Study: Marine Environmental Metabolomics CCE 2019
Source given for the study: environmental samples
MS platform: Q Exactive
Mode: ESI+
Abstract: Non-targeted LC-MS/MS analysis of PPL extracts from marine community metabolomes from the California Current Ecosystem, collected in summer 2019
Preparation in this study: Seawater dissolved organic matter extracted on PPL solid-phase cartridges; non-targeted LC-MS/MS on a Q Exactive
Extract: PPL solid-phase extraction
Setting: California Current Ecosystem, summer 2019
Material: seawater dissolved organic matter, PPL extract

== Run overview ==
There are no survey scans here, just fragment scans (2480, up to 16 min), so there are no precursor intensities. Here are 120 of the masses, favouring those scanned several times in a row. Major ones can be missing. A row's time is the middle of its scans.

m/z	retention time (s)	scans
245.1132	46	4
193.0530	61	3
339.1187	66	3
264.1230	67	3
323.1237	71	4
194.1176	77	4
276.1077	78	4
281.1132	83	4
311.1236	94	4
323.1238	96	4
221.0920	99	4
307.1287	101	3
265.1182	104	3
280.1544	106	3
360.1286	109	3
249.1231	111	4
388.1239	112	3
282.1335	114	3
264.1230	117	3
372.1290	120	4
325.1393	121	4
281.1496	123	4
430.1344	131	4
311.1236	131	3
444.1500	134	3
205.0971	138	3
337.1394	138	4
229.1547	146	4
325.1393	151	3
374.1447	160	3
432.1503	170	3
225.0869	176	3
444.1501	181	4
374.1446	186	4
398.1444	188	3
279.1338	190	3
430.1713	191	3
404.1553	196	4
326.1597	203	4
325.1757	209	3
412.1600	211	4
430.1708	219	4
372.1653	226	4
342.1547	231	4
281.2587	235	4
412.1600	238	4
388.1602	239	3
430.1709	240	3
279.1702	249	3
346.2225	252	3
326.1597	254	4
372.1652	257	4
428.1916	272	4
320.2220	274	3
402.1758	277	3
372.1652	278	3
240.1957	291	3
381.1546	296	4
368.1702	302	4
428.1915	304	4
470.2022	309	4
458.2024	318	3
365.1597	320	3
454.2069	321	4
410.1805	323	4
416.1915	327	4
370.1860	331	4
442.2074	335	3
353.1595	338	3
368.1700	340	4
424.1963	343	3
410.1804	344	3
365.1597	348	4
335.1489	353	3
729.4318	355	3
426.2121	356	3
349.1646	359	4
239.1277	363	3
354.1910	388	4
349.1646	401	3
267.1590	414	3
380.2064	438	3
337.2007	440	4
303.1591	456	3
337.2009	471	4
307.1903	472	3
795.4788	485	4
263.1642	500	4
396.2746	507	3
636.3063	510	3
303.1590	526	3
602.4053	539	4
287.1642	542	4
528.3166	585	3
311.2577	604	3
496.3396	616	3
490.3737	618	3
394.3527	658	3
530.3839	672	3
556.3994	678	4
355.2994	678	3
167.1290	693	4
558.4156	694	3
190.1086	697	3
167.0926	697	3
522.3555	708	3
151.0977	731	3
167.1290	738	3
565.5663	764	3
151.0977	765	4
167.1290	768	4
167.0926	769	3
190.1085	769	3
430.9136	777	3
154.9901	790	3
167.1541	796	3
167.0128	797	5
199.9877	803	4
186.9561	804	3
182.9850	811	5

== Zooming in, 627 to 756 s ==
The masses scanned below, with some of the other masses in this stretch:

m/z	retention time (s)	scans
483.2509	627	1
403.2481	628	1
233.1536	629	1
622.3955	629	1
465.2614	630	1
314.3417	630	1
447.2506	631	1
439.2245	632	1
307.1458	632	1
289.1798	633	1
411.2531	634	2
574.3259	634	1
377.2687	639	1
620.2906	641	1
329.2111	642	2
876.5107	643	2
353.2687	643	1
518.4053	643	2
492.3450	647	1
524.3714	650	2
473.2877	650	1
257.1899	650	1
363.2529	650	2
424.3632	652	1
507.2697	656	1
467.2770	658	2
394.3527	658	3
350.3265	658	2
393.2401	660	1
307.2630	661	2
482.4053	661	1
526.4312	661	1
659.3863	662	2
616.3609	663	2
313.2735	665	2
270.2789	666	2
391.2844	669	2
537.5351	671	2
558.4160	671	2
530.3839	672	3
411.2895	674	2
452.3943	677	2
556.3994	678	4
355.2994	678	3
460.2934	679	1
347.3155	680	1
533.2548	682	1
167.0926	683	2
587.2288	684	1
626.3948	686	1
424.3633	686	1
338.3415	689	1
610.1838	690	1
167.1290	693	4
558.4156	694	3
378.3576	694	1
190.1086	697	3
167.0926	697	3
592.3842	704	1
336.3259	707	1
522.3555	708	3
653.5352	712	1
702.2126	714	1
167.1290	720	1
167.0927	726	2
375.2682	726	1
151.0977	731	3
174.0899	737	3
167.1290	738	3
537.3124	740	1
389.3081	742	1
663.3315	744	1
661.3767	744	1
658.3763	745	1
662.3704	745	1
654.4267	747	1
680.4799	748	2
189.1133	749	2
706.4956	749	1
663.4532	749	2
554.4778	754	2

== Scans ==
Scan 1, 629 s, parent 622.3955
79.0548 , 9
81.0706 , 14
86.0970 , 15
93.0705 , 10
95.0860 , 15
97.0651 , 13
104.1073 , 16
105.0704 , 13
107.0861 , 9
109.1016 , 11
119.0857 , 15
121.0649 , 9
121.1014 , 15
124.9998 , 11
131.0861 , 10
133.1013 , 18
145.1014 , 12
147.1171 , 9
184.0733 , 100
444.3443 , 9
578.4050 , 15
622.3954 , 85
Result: Tentative formulas, best first: C34H56NO9+, score 0.52. Under C34H56NO9+: peaks explained: 147.1171 C11H15+, 131.0861 C10H11+, 121.0649 C8H9O+, 119.0857 C9H11+, 109.1016 C8H13+, 107.0861 C8H11+, 105.0704 C8H9+, 97.0651 C6H9O+, 95.0860 C7H11+, 93.0705 C7H9+, 81.0706 C6H9+, 79.0548 C6H7+. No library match.

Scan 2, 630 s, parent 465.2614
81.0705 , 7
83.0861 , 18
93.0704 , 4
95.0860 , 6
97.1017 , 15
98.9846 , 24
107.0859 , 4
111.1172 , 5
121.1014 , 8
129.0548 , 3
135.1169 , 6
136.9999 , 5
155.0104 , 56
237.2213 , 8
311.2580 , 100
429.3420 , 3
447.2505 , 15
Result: Best ion formula, uncertain: C22H42O8P+. Class: Glycerophospholipids.
Fragment ions: 81.0705: C6H9+; 83.0861: C6H11+; 93.0704: C7H9+; 95.0860: C7H11+; 97.1017: C7H13+; 98.9846: H4O4P+; 111.1172: C8H15+; 135.1169: C10H15+; 136.9999: C3H6O4P+; 155.0104: C3H8O5P+; 237.2213: C16H29O+; 311.2580: C19H35O3+

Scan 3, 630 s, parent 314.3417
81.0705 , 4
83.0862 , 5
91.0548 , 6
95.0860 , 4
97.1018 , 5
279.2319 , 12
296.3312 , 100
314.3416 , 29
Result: Likely the lipid SPB 20:0;O (C20H43NO, [M+H]+).
Fragment ions: 83.0862: C6H11+; 97.1018: C7H13+; 296.3312: C20H42N+; 314.3416: precursor

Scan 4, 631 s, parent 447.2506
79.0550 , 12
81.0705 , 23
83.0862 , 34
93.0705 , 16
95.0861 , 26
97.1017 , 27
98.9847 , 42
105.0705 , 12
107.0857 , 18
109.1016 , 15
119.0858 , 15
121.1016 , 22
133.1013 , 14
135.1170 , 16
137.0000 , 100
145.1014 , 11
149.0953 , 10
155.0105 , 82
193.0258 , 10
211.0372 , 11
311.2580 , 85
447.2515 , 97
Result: Best ion formula, uncertain: C22H40O7P+. Class: Glycerophospholipids.
Fragment ions: 79.0550: C6H7+; 81.0705: C6H9+; 83.0862: C6H11+; 93.0705: C7H9+; 95.0861: C7H11+; 97.1017: C7H13+; 98.9847: H4O4P+; 105.0705: C8H9+; 107.0857: C8H11+; 109.1016: C8H13+; 119.0858: C9H11+; 135.1170: C10H15+; 137.0000: C3H6O4P+; 155.0105: C3H8O5P+; 193.0258: C6H10O5P+; 211.0372: C6H12O6P+; 311.2580: C19H35O3+; 447.2515: precursor

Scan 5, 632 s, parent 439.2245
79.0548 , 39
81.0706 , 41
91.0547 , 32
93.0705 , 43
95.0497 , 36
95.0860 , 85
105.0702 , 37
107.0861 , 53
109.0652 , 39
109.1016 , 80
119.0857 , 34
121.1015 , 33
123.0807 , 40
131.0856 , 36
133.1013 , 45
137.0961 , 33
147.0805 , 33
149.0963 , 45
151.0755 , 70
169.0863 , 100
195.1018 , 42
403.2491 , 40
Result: Neutral losses: HCl to 403.2491. Small ions: 149.0963 C10H13O+, 147.0805 C10H11O+, 137.0961 C9H13O+, 131.0856 C10H11+, 123.0807 C8H11O+, 119.0857 C9H11+, 109.1016 C8H13+, 109.0652 C7H9O+, 107.0861 C8H11+, 105.0702 C8H9+, 95.0860 C7H11+, 95.0497 C6H7O+, 93.0705 C7H9+, 91.0547 C7H7+, 81.0706 C6H9+, 79.0548 C6H7+. Tentative formulas, best first: C23H36O6P+, score 0.43. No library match.

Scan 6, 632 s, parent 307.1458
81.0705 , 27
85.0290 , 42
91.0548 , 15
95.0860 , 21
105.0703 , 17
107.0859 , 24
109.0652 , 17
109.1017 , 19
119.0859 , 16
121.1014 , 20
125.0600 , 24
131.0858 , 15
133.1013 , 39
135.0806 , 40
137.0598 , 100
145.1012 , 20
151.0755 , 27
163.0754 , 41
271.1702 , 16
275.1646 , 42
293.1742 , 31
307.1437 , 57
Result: Neutral losses: HCl to 271.1702. Small ions: 135.0806 C9H11O+, 131.0858 C10H11+, 125.0600 C7H9O2+, 119.0859 C9H11+, 109.1017 C8H13+, 109.0652 C7H9O+, 107.0859 C8H11+, 105.0703 C8H9+, 95.0860 C7H11+, 91.0548 C7H7+, 85.0290 C4H5O2+, 81.0705 C6H9+. Formula: undetermined. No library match.

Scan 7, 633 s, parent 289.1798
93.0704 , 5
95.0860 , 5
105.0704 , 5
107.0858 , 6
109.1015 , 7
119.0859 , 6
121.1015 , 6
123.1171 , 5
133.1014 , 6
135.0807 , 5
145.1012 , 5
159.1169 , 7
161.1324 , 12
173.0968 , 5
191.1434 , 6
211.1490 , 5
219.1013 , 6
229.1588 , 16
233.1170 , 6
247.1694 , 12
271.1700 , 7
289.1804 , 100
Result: Ion C18H25O3+, likely [M+H]+ of C18H24O3; structure open.
Fragment ions: 93.0704: C7H9+; 95.0860: C7H11+; 105.0704: C8H9+; 107.0858: C8H11+; 109.1015: C8H13+; 119.0859: C9H11+; 123.1171: C9H15+; 135.0807: C9H11O+; 159.1169: C12H15+; 161.1324: C12H17+; 173.0968: C12H13O+; 191.1434: C13H19O+; 211.1490: C16H19+; 219.1013: C13H15O3+; 229.1588: C16H21O+; 233.1170: C14H17O3+; 247.1694: C16H23O2+; 271.1700: C18H23O2+; 289.1804: precursor

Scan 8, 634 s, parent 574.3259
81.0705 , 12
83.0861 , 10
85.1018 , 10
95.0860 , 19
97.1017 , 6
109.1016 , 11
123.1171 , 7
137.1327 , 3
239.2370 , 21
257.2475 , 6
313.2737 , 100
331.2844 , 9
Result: A weak lead: SQMG 16:0, C25H48O11S, [M+NH4]+.
Fragment ions: 81.0705: C6H9+; 83.0861: C6H11+; 85.1018: C6H13+; 95.0860: C7H11+; 97.1017: C7H13+; 109.1016: C8H13+; 123.1171: C9H15+; 239.2370: C16H31O+; 257.2475: C16H33O2+; 313.2737: C19H37O3+; 331.2844: C19H39O4+

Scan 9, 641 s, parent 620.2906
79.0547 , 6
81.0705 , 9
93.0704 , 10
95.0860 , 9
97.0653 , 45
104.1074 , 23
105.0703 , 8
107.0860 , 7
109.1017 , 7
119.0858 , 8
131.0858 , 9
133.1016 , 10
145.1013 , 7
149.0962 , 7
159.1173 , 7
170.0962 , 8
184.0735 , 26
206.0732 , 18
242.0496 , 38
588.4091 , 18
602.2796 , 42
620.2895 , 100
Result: Small ions: 159.1173 C12H15+, 149.0962 C10H13O+, 131.0858 C10H11+, 119.0858 C9H11+, 109.1017 C8H13+, 107.0860 C8H11+, 105.0703 C8H9+, 104.1074 C5H14NO+, 97.0653 C6H9O+, 95.0860 C7H11+, 93.0704 C7H9+, 81.0705 C6H9+, 79.0547 C6H7+. Formula: undetermined. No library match.

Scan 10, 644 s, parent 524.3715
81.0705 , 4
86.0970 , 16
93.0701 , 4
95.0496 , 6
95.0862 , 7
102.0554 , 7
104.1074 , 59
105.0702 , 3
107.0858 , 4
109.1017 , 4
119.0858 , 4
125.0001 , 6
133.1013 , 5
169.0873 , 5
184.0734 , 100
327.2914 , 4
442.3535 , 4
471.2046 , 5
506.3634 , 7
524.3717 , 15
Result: Lipid: LPC 18:0 (C26H54NO7P, [M+H]+).
Fragment ions: 86.0970: C5H12N+; 95.0496: C6H7O+; 95.0862: C7H11+; 102.0554: C4H8NO2+; 104.1074: C5H14NO+; 109.1017: C8H13+; 125.0001: C2H6O4P+; 169.0873: C9H13O3+; 184.0734: C5H15NO4P+; 506.3634: C26H53NO6P+; 524.3717: precursor

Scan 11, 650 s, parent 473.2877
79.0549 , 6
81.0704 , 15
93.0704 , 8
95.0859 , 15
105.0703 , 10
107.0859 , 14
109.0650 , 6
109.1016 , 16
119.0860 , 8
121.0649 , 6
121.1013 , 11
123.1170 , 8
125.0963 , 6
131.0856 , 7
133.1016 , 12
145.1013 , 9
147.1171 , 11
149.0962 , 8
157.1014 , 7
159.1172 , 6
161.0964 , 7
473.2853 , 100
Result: Small ions: 159.1172 C12H15+, 149.0962 C10H13O+, 147.1171 C11H15+, 131.0856 C10H11+, 125.0963 C8H13O+, 123.1170 C9H15+, 121.0649 C8H9O+, 119.0860 C9H11+, 109.1016 C8H13+, 109.0650 C7H9O+, 107.0859 C8H11+, 105.0703 C8H9+, 95.0859 C7H11+, 93.0704 C7H9+, 81.0704 C6H9+. Tentative formulas, best first: C26H42NaO6+, score 0.13. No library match.

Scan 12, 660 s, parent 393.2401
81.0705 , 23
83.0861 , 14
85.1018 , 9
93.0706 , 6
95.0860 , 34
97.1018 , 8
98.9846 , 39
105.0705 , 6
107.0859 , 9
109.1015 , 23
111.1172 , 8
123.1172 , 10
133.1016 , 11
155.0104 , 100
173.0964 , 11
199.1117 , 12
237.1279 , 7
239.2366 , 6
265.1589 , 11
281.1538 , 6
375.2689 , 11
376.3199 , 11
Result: Best ion formula, uncertain: C19H38O6P+.
Fragment ions: 81.0705: C6H9+; 83.0861: C6H11+; 85.1018: C6H13+; 93.0706: C7H9+; 95.0860: C7H11+; 97.1018: C7H13+; 98.9846: H4O4P+; 105.0705: C8H9+; 107.0859: C8H11+; 109.1015: C8H13+; 111.1172: C8H15+; 123.1172: C9H15+; 155.0104: C3H8O5P+; 173.0964: C12H13O+; 199.1117: C14H15O+; 239.2366: C16H31O+

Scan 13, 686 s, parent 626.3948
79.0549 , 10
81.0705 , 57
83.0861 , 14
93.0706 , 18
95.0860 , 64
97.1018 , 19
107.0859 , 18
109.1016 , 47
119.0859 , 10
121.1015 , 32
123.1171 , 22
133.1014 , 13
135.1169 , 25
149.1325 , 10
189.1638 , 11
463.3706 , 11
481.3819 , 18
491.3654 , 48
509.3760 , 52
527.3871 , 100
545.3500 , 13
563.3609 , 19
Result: Small ions: 149.1325 C11H17+, 135.1169 C10H15+, 123.1171 C9H15+, 119.0859 C9H11+, 109.1016 C8H13+, 107.0859 C8H11+, 97.1018 C7H13+, 95.0860 C7H11+, 93.0706 C7H9+, 83.0861 C6H11+, 81.0705 C6H9+. Tentative formulas, best first: C39H52N3O4+, score 0.30. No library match.

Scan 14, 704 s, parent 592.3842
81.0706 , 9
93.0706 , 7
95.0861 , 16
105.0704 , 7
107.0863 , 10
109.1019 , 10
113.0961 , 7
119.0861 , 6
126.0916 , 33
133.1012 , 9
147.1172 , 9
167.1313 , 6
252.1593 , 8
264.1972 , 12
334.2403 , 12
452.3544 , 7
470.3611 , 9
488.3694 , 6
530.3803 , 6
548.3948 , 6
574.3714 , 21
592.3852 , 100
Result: Best ion formula, uncertain: C33H54NO8+.
Fragment ions: 81.0706: C6H9+; 93.0706: C7H9+; 95.0861: C7H11+; 105.0704: C8H9+; 107.0863: C8H11+; 109.1019: C8H13+; 113.0961: C7H13O+; 119.0861: C9H11+; 126.0916: C7H12NO+; 147.1172: C11H15+; 252.1593: C14H22NO3+; 264.1972: C16H26NO2+; 452.3544: C30H46NO2+; 548.3948: C32H54NO6+; 592.3852: precursor

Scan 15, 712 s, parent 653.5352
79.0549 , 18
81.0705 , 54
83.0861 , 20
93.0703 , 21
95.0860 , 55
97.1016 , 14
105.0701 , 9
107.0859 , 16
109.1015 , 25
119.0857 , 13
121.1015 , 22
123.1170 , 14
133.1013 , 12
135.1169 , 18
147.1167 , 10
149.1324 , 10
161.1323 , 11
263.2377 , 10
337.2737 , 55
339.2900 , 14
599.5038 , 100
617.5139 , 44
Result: Best ion formula, uncertain: C39H73O7+.
Fragment ions: 79.0549: C6H7+; 81.0705: C6H9+; 83.0861: C6H11+; 93.0703: C7H9+; 95.0860: C7H11+; 97.1016: C7H13+; 105.0701: C8H9+; 107.0859: C8H11+; 109.1015: C8H13+; 119.0857: C9H11+; 123.1170: C9H15+; 135.1169: C10H15+; 147.1167: C11H15+; 149.1324: C11H17+; 161.1323: C12H17+; 263.2377: C18H31O+; 337.2737: C21H37O3+; 339.2900: C21H39O3+; 599.5038: C39H67O4+; 617.5139: C39H69O5+

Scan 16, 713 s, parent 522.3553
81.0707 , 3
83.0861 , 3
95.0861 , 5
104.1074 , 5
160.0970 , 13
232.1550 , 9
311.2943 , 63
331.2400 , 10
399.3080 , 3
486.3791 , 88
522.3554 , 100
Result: Neutral losses: HCl to 486.3791. Small ions: 160.0970 C7H14NO3+, 104.1074 C5H14NO+, 95.0861 C7H11+. Formula: undetermined. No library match.

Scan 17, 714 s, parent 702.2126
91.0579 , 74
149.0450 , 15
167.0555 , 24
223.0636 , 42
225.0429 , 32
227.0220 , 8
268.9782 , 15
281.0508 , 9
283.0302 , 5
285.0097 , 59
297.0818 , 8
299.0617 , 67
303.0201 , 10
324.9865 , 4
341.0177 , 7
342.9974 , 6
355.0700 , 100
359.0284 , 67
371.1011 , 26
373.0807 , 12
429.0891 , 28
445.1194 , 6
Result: Reads as siloxane background ion.

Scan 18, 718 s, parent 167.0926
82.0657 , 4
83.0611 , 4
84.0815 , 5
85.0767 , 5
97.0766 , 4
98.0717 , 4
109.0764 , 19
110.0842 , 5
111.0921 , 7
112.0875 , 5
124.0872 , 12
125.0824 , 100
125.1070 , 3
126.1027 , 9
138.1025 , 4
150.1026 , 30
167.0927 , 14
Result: Ion C7H11N4O+, likely [M+H]+ of C7H10N4O; structure open. Class: Organonitrogen compounds.
Chance of each structure for C7H10N4O [M+H]+: CC(=O)Nc1nc(C)nc(C)n1 (in silico): 0.09; CC(=O)Nc1nnc(C)c(C)n1 (in silico): 0.05; N-(4-amino-2-methylpyrimidin-5-yl)acetamide, CC(=O)Nc1cnc(C)nc1N: 0.04; other: 0.82
Fragment ions: 82.0657: C5H8N+; 83.0611: C4H7N2+; 84.0815: C5H10N+; 85.0767: C4H9N2+; 97.0766: C5H9N2+; 109.0764: C6H9N2+; 111.0921: C6H11N2+; 112.0875: C5H10N3+; 124.0872: C6H10N3+; 125.0824: C5H9N4+; 167.0927: precursor

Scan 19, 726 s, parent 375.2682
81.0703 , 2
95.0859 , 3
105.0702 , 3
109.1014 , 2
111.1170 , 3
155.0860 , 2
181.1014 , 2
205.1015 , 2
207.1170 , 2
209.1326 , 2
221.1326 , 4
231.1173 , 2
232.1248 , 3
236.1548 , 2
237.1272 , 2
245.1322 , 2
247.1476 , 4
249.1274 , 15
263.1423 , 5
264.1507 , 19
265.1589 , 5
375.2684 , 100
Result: Best ion formula, uncertain: C27H35O+.
Fragment ions: 81.0703: C6H9+; 95.0859: C7H11+; 105.0702: C8H9+; 109.1014: C8H13+; 111.1170: C8H15+; 155.0860: C12H11+; 181.1014: C14H13+; 205.1015: C16H13+; 207.1170: C16H15+; 209.1326: C16H17+; 221.1326: C17H17+; 231.1173: C18H15+; 232.1248: C18H16+•; 237.1272: C17H17O+; 245.1322: C19H17+; 249.1274: C18H17O+; 264.1507: C19H20O+•; 265.1589: C19H21O+; 375.2684: precursor

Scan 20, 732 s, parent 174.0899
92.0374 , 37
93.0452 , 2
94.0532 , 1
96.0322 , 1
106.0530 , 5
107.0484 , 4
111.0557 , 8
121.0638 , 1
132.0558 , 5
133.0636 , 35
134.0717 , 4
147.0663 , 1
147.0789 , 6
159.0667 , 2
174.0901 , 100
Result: Neutral losses: HCN to 147.0789. Small ions: 134.0717 C7H8N3+, 132.0558 C7H6N3+. Formula: undetermined. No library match.

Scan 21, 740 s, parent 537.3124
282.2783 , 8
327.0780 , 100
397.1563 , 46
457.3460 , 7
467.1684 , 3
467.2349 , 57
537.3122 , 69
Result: Ion C33H46O4P+, likely [M+H]+ of C33H45O4P; structure open. Class: Organic phosphoric acids and derivatives.
Chance of each structure for C33H45O4P [M+H]+: tris[4-(2-methylbutan-2-yl)phenyl] phosphate, CCC(C)(C)c1ccc(OP(=O)(Oc2ccc(C(C)(C)CC)cc2)Oc2ccc(C(C)(C)CC)cc2)cc1: 0.49; tris[2-(2-methylbutan-2-yl)phenyl] phosphate, CCC(C)(C)c1ccccc1OP(=O)(Oc1ccccc1C(C)(C)CC)Oc1ccccc1C(C)(C)CC: 0.03; tris(4-pentan-3-ylphenyl) phosphate, CCC(CC)c1ccc(OP(=O)(Oc2ccc(C(CC)CC)cc2)Oc2ccc(C(CC)CC)cc2)cc1: 0.03; other: 0.45
Fragment ions: 397.1563: C23H26O4P+; 467.2349: C28H36O4P+; 537.3122: precursor

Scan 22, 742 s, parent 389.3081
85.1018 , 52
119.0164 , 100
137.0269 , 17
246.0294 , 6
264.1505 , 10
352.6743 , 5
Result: Small ions: 85.1018 C6H13+. Tentative formulas, best first: C22H45O3S+, score 0.28. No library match.

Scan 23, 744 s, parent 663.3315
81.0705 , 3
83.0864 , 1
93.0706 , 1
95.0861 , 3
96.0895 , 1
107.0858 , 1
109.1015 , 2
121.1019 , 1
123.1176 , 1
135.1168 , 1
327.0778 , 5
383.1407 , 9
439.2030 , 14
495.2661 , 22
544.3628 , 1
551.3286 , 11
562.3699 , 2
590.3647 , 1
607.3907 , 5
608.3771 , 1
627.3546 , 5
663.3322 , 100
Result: Small ions: 109.1015 C8H13+, 95.0861 C7H11+, 81.0705 C6H9+. Formula: undetermined. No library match.

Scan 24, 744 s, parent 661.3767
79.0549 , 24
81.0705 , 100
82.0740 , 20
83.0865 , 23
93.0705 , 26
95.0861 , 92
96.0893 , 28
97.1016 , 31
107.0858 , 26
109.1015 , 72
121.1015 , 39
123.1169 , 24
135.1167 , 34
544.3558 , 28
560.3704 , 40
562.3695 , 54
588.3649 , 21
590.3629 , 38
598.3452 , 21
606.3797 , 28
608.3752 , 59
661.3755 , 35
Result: Small ions: 135.1167 C10H15+, 123.1169 C9H15+, 109.1015 C8H13+, 107.0858 C8H11+, 97.1016 C7H13+, 95.0861 C7H11+, 93.0705 C7H9+, 81.0705 C6H9+. Formula: undetermined. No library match.

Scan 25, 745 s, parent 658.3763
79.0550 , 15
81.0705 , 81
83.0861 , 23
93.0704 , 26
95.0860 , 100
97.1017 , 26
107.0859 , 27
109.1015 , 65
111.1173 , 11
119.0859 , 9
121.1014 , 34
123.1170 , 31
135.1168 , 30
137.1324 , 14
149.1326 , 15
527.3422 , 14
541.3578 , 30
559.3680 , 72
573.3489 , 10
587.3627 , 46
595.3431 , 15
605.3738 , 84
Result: Small ions: 149.1326 C11H17+, 137.1324 C10H17+, 135.1168 C10H15+, 123.1170 C9H15+, 119.0859 C9H11+, 111.1173 C8H15+, 109.1015 C8H13+, 107.0859 C8H11+, 97.1017 C7H13+, 95.0860 C7H11+, 93.0704 C7H9+, 83.0861 C6H11+, 81.0705 C6H9+. Formula: undetermined. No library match.

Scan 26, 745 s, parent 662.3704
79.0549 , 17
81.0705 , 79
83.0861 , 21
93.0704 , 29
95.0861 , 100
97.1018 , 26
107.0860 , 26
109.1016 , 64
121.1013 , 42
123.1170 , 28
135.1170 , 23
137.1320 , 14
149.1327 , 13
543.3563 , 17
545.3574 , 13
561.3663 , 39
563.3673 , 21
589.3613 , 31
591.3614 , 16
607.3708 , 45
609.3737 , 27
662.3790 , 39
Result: Small ions: 149.1327 C11H17+, 135.1170 C10H15+, 123.1170 C9H15+, 109.1016 C8H13+, 107.0860 C8H11+, 97.1018 C7H13+, 95.0861 C7H11+, 93.0704 C7H9+, 83.0861 C6H11+, 81.0705 C6H9+, 79.0549 C6H7+. Formula: undetermined. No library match.

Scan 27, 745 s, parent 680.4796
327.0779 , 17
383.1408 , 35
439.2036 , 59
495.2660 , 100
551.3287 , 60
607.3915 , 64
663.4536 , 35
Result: [M+NH4]+ of C42H63O4P, probably Tris(2,4-di-tert-butylphenyl)phosphate, CC(C)(C)c1ccc(OP(=O)(Oc2ccc(C(C)(C)C)cc2C(C)(C)C)Oc2ccc(C(C)(C)C)cc2C(C)(C)C)c(C(C)(C)C)c1. Class: Organic phosphoric acids and derivatives.
Chance of each structure for C42H63O4P [M+NH4]+: Tris(2,4-di-tert-butylphenyl)phosphate, CC(C)(C)c1ccc(OP(=O)(Oc2ccc(C(C)(C)C)cc2C(C)(C)C)Oc2ccc(C(C)(C)C)cc2C(C)(C)C)c(C(C)(C)C)c1: 0.84; other: 0.16
Fragment ions: 383.1408: C22H24O4P+; 439.2036: C26H32O4P+; 495.2660: C30H40O4P+; 551.3287: C34H48O4P+; 607.3915: C38H56O4P+; 663.4536: C42H64O4P+

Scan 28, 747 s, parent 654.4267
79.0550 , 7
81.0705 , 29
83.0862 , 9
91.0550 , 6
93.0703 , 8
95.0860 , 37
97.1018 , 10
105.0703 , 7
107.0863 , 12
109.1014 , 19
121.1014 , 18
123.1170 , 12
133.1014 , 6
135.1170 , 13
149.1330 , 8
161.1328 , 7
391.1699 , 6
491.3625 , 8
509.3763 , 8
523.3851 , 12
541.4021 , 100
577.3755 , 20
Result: Small ions: 161.1328 C12H17+, 149.1330 C11H17+, 135.1170 C10H15+, 123.1170 C9H15+, 109.1014 C8H13+, 107.0863 C8H11+, 105.0703 C8H9+, 97.1018 C7H13+, 95.0860 C7H11+, 93.0703 C7H9+, 91.0550 C7H7+, 83.0862 C6H11+, 81.0705 C6H9+. Formula: undetermined. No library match.

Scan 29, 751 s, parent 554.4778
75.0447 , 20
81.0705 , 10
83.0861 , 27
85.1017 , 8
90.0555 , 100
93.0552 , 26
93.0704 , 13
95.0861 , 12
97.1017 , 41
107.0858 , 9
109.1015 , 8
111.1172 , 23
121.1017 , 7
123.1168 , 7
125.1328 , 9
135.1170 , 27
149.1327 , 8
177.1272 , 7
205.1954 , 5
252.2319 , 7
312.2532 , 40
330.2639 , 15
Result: Tentatively CC(C)CCCCCCCCCCCC(=O)OC(CCCCCCCCCCC(C)C)CC(=O)NCC(=O)O or a related isomer (C33H63NO5, [M+H]+). Class: Carboxylic acids and derivatives.
Fragment ions: 75.0447: C3H7O2+; 81.0705: C6H9+; 83.0861: C6H11+; 85.1017: C6H13+; 90.0555: C3H8NO2+; 93.0552: C3H9O3+; 93.0704: C7H9+; 95.0861: C7H11+; 97.1017: C7H13+; 107.0858: C8H11+; 109.1015: C8H13+; 111.1172: C8H15+; 123.1168: C9H15+; 125.1328: C9H17+; 135.1170: C10H15+; 149.1327: C11H17+; 177.1272: C12H17O+; 205.1954: C15H25+; 252.2319: C16H30NO+; 312.2532: C18H34NO3+; 330.2639: C18H36NO4+

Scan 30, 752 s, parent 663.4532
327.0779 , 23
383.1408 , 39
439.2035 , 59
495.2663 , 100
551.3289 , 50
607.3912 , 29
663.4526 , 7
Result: Comes out with scan 27, and together they fit one molecule, C42H63O4P, as [M+NH4]+ there and [M+H]+ here. Level 2: Tris(2,4-di-tert-butylphenyl)phosphate | C42H63O4P | [M+H]+ | CC(C)(C)c1ccc(OP(=O)(Oc2ccc(C(C)(C)C)cc2C(C)(C)C)Oc2ccc(C(C)(C)C)cc2C(C)(C)C)c(C(C)(C)C)c1. Compound class: Organic phosphoric acids and derivatives.
Fragment ions: 383.1408: C22H24O4P+; 439.2035: C26H32O4P+; 495.2663: C30H40O4P+; 551.3289: C34H48O4P+; 607.3912: C38H56O4P+; 663.4526: precursor

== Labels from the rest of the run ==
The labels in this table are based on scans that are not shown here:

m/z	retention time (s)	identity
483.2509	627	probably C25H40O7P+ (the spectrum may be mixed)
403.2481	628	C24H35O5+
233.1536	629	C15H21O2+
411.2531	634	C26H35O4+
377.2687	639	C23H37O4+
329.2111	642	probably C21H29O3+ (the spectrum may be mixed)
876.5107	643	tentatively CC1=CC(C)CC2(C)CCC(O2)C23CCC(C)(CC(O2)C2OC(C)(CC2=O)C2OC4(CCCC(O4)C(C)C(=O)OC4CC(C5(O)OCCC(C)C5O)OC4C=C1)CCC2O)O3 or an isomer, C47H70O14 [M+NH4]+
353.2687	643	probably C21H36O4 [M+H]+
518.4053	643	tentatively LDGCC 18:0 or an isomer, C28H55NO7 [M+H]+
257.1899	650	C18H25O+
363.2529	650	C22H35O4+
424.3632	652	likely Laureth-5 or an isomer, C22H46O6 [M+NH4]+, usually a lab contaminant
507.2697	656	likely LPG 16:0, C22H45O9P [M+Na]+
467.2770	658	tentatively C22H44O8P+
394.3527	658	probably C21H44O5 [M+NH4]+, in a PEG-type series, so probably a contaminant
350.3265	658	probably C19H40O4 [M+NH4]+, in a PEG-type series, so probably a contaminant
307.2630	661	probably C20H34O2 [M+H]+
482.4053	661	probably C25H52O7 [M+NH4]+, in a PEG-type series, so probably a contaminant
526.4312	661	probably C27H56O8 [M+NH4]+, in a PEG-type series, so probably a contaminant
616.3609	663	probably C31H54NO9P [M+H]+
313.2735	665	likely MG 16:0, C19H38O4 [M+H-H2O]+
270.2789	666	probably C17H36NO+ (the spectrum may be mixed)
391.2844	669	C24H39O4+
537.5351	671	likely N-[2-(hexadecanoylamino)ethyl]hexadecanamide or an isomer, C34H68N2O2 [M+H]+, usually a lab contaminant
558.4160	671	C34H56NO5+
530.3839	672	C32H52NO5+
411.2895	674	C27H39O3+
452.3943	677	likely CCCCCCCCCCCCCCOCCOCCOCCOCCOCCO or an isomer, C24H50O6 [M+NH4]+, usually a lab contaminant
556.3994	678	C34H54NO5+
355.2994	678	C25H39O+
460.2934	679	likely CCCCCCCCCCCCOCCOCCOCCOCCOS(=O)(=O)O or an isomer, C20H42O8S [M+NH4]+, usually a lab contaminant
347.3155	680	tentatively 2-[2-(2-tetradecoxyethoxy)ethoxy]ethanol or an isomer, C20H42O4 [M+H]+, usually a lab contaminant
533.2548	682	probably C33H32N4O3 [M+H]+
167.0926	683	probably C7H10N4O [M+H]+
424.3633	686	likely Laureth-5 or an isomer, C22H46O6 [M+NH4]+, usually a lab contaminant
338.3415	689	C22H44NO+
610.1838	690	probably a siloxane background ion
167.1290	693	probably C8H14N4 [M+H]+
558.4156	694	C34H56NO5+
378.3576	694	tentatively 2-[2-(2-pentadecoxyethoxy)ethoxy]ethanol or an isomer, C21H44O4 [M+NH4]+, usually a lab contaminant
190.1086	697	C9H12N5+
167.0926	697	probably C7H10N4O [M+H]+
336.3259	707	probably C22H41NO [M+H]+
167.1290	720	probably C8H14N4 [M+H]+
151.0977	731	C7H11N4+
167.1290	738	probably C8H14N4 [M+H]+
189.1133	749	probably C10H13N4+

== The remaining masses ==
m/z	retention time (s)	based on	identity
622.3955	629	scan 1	unknown
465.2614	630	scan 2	tentatively C22H42O8P+
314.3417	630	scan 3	likely SPB 20:0;O, C20H43NO [M+H]+
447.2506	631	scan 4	tentatively C22H40O7P+
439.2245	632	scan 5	unknown
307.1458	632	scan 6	unknown
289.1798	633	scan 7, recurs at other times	probably C18H24O3 [M+H]+ (perhaps background, or a peak's tail)
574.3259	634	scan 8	tentatively SQMG 16:0, C25H48O11S [M+NH4]+
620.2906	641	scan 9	unknown
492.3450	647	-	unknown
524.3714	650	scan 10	LPC 18:0, C26H54NO7P [M+H]+
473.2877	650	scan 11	unknown
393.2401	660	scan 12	tentatively C19H38O6P+
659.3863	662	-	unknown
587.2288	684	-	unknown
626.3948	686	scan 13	unknown
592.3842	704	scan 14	tentatively C33H54NO8+
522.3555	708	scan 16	unknown
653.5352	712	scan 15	tentatively C39H73O7+
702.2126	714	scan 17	probably a siloxane background ion
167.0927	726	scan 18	probably C7H10N4O [M+H]+
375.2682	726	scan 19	tentatively C27H35O+
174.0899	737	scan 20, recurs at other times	unknown (perhaps background, or a peak's tail)
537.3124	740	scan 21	probably C33H45O4P [M+H]+
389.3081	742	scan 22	unknown
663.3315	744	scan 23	unknown
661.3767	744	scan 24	unknown
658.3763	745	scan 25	unknown
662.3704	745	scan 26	unknown
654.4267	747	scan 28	unknown
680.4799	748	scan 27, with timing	probably [M+NH4]+ of the molecule that gives 663.4532 (putatively Tris(2,4-di-tert-butylphenyl)phosphate), usually a lab contaminant
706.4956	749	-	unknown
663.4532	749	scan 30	putatively Tris(2,4-di-tert-butylphenyl)phosphate, C42H63O4P [M+H]+, usually a lab contaminant
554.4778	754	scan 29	tentatively CC(C)CCCCCCCCCCCC(=O)OC(CCCCCCCCCCC(C)C)CC(=O)NCC(=O)O or an isomer, C33H63NO5 [M+H]+

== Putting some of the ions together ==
- At 749 s, 2 masses probably come from one molecule, putatively Tris(2,4-di-tert-butylphenyl)phosphate (C42H63O4P), usually a lab contaminant: 663.4532 [M+H]+ and 680.4799 [M+NH4]+.